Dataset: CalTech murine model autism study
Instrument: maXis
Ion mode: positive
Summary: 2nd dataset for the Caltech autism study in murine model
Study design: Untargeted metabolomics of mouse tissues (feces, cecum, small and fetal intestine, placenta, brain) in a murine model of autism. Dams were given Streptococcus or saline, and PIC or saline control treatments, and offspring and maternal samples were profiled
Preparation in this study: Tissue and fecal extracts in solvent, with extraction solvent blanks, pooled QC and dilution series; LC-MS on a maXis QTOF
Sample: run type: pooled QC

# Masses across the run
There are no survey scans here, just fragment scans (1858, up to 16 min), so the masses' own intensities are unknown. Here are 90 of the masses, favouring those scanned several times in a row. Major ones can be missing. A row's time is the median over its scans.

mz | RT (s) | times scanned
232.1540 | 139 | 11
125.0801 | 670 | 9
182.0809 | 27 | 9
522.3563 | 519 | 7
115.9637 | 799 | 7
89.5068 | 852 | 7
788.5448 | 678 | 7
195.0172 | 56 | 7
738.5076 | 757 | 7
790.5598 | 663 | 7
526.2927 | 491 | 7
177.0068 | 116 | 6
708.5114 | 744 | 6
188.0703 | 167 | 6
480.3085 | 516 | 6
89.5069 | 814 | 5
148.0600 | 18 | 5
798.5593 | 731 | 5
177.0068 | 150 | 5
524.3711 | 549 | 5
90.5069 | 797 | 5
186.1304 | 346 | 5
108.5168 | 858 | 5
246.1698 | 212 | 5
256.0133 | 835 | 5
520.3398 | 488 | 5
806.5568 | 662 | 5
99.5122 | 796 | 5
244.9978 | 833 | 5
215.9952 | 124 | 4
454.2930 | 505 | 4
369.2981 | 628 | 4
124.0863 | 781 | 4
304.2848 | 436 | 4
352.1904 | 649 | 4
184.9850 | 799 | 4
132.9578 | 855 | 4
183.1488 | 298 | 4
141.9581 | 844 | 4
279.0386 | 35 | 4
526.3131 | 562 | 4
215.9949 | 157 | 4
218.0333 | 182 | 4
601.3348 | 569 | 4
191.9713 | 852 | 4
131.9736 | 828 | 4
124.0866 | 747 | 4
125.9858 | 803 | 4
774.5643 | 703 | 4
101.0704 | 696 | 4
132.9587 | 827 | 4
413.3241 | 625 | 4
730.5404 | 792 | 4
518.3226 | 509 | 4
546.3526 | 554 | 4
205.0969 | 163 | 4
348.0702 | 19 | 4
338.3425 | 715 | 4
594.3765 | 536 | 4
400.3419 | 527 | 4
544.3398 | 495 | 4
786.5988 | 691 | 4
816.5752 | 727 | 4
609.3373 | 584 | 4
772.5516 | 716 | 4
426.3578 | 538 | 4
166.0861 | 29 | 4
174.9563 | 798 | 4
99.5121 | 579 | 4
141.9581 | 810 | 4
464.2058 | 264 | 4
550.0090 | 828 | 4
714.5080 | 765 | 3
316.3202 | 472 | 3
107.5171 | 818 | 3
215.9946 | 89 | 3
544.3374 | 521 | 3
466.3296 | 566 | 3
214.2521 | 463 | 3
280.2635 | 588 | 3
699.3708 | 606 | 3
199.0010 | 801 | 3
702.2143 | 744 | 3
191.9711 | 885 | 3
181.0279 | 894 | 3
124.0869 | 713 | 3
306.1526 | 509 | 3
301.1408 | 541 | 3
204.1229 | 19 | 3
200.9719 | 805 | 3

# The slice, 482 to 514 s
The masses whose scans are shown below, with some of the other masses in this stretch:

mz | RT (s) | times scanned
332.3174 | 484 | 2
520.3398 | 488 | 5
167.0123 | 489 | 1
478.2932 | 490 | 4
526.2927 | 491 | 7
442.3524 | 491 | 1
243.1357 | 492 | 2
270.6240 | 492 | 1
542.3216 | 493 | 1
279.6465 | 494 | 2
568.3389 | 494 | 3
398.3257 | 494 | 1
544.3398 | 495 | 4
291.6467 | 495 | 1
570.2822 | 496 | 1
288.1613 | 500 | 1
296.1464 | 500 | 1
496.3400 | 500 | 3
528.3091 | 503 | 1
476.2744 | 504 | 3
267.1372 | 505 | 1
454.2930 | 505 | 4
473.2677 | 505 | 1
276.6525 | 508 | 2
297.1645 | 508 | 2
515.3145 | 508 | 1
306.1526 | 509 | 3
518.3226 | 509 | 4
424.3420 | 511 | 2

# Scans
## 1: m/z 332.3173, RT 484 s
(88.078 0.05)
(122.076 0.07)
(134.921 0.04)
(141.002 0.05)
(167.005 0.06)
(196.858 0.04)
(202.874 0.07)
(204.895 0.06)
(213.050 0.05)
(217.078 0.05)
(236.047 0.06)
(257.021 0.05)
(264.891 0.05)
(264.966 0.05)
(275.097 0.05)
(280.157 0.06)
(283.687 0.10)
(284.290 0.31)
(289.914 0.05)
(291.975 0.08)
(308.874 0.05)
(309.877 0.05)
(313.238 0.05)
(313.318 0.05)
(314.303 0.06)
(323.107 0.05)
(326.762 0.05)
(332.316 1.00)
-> Tentative composition C19H42NO3+. A better scan would help confirm this.

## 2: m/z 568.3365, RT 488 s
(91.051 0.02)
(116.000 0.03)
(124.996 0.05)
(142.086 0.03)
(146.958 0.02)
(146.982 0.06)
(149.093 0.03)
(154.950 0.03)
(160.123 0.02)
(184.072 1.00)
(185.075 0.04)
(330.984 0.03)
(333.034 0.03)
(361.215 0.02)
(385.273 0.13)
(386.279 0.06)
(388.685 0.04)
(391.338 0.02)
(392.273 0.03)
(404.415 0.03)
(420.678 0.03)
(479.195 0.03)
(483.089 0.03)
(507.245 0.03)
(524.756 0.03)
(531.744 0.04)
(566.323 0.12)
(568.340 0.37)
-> Likely the lipid LPC 22:6 (C30H50NO7P, [M+H]+). A better scan would help confirm this.

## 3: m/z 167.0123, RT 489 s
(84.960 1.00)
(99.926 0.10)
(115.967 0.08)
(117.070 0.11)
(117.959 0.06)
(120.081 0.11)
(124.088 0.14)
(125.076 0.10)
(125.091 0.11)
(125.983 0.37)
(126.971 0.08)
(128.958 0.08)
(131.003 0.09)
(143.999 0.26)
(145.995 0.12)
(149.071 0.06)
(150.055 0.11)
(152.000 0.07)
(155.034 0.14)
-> Reads as inorganic or metal-containing ion. A better scan would help confirm this.

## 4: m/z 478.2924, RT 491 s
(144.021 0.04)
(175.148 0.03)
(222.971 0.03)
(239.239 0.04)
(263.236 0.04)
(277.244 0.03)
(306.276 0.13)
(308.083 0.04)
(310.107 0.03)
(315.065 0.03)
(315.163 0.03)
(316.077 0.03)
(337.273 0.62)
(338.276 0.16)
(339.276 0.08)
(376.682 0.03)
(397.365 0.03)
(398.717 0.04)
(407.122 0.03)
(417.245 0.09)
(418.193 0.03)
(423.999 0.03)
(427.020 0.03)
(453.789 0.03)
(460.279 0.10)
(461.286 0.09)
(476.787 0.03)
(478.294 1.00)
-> Fragments are those of a lysophosphatidylethanolamine. Mass fits LPE 18:2, C23H44NO7P, as [M+H]+. Double-bond position and branching are not determined.

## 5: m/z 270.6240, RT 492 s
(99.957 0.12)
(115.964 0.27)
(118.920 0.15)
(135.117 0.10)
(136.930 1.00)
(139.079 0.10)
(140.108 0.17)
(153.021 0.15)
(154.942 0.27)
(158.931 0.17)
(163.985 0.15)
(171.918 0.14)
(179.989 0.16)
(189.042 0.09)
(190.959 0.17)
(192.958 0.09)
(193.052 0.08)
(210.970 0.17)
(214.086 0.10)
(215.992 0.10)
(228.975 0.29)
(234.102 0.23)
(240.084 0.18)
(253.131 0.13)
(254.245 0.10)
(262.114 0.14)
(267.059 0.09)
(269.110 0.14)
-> No formula scored well. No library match.

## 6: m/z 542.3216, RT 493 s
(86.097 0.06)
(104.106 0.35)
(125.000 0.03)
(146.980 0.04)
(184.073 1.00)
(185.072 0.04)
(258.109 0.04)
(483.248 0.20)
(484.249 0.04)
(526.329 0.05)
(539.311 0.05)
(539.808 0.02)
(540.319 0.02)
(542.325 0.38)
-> The ion is C26H50NNaO7P+. Likely class: Glycerophospholipids.

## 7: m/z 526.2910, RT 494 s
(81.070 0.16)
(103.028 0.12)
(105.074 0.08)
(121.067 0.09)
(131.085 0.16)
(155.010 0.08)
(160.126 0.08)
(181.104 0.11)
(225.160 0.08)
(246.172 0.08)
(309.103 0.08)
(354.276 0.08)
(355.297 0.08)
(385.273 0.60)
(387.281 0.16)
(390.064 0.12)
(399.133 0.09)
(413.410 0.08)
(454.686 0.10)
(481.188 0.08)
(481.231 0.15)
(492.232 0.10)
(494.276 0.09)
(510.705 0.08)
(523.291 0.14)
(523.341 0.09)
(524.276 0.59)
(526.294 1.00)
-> LPE 22:6, C27H44NO7P, [M+H]+; lysophosphatidylethanolamine by its class-specific fragments. Double-bond position and branching are not determined.

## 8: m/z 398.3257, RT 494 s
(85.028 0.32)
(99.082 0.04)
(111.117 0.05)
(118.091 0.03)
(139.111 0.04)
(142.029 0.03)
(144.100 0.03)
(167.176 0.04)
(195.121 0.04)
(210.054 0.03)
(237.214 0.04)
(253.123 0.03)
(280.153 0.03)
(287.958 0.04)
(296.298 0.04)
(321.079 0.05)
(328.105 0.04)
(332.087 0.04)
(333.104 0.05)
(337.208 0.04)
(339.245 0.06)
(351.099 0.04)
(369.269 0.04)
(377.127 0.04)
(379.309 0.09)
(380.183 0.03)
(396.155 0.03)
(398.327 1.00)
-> Tentative composition C23H44NO4+.

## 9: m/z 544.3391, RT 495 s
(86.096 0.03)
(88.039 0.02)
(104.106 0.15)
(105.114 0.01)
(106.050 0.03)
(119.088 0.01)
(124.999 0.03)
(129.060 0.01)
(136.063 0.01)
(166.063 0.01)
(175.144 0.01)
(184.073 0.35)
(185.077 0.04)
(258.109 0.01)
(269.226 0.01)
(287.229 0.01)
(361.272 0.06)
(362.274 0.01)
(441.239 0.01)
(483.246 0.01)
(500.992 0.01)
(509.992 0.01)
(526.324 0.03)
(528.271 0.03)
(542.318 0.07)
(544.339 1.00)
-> lysophosphatidylcholine; LPC 20:4; C28H50NO7P; [M+H]+.

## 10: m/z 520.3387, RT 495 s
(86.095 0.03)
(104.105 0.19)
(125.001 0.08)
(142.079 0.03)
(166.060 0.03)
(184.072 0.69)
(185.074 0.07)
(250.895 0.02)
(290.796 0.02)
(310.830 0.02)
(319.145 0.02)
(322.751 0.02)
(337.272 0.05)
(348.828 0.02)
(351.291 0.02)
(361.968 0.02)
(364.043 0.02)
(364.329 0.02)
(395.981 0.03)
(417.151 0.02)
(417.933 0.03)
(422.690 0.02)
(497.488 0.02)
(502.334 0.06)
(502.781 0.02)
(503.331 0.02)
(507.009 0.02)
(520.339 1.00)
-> A weak lead: LPC 18:2, C26H50NO7P, [M+H]+. A better scan would help confirm this.

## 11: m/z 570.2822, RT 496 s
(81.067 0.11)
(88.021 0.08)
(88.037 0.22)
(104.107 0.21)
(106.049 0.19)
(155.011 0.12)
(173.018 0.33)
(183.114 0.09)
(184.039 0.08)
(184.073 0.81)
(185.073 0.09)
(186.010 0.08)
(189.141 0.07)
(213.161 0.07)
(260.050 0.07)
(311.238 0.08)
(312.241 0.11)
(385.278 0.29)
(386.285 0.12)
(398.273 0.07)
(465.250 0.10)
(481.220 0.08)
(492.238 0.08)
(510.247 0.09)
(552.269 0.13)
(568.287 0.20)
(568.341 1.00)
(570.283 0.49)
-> Mass differences fit H2O to 552.269. Tentative composition C28H45NO9P+. A better scan would help confirm this.

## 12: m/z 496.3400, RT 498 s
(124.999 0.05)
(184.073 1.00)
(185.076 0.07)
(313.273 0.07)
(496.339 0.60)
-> The ion is C24H51NO7P+.

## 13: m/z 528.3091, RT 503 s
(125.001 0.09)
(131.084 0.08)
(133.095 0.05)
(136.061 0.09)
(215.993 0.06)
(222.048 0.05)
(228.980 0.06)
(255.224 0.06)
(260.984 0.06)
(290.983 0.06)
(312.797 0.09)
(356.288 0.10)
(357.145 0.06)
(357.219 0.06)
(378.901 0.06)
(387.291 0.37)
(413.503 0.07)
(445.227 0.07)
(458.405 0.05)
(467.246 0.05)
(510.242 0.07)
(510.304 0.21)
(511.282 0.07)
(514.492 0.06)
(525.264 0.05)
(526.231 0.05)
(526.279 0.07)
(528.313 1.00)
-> lysophosphatidylethanolamine; LPE 22:5; C27H46NO7P; [M+H]+.

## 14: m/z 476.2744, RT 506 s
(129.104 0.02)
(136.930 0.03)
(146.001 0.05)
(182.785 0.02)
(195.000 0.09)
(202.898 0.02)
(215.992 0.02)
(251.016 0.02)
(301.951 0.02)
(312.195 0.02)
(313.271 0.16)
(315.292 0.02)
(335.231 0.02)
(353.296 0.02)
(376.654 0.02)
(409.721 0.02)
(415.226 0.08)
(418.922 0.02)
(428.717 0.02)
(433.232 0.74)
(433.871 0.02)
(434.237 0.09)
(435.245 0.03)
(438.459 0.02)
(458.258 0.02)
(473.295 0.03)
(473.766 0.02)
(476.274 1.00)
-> C21H44NNaO7P+; most likely C21H44NO7P as [M+Na]+. No structure assigned. Likely class: Glycerophospholipids.

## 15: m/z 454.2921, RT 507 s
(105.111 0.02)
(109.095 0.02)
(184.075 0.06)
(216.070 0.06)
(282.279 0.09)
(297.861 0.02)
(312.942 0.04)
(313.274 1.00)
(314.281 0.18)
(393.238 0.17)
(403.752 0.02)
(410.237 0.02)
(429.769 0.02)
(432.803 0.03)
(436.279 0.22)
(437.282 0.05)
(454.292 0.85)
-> Elutes with scan 14, and together they fit one molecule, C21H44NO7P, as [M+Na]+ there and [M+H]+ here. The ion is then C21H45NO7P+.

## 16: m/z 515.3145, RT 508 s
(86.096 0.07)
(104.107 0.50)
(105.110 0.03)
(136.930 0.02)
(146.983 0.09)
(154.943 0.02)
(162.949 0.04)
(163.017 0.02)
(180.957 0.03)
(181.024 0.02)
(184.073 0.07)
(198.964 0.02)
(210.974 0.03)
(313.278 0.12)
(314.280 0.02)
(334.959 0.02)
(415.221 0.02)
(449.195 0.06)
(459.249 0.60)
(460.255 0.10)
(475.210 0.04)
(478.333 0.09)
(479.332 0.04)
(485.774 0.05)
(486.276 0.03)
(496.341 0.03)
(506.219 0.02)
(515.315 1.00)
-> Mass differences fit C4H8 to 459.249. No formula scored well. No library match.

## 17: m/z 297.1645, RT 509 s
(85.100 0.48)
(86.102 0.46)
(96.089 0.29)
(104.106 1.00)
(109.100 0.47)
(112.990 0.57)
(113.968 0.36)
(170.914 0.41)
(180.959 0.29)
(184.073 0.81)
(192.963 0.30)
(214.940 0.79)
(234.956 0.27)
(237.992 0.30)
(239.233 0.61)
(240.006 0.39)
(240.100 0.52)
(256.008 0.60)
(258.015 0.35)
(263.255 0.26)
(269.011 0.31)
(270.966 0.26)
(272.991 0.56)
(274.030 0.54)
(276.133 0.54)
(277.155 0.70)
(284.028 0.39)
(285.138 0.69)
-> No formula scored well. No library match.

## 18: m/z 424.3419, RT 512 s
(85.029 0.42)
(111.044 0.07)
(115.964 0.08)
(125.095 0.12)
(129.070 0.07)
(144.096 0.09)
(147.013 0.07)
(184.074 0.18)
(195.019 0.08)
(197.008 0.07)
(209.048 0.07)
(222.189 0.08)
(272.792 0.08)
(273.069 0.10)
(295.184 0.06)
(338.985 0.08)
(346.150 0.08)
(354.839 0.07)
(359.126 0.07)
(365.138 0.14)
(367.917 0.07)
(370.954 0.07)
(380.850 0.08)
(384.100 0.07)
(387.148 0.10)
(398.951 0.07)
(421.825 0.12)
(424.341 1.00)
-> No formula scored well. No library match.

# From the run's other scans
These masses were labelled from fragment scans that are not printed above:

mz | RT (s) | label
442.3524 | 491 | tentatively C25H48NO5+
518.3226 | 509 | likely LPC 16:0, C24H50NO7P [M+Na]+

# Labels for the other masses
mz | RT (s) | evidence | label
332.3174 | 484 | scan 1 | tentatively C19H42NO3+
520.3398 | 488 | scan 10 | tentatively LPC 18:2, C26H50NO7P [M+H]+
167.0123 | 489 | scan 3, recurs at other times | probably an inorganic or metal-containing ion (perhaps background, or a peak's tail)
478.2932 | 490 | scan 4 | LPE 18:2, C23H44NO7P [M+H]+
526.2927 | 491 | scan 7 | LPE 22:6, C27H44NO7P [M+H]+
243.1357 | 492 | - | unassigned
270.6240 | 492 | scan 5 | unassigned
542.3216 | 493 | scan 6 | C26H50NNaO7P+
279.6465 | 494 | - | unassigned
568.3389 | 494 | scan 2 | likely LPC 22:6, C30H50NO7P [M+H]+
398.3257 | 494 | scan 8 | tentatively C23H44NO4+
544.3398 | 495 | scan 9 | LPC 20:4, C28H50NO7P [M+H]+
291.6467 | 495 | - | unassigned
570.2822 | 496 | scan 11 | tentatively C28H45NO9P+
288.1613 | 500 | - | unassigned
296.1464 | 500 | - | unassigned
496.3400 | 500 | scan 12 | C24H51NO7P+
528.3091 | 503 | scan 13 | LPE 22:5, C27H46NO7P [M+H]+
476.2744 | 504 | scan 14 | probably C21H44NO7P [M+Na]+
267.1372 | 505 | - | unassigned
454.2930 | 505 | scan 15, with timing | probably [M+H]+ of the molecule that gives 476.2744 (C21H44NO7P)
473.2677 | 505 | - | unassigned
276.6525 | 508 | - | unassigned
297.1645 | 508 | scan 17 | unassigned
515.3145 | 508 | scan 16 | unassigned
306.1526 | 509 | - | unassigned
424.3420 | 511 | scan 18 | unassigned

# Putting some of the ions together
- At 504 s, 2 masses probably come from one molecule, C21H44NO7P: 476.2744 [M+Na]+ and 454.2930 [M+H]+.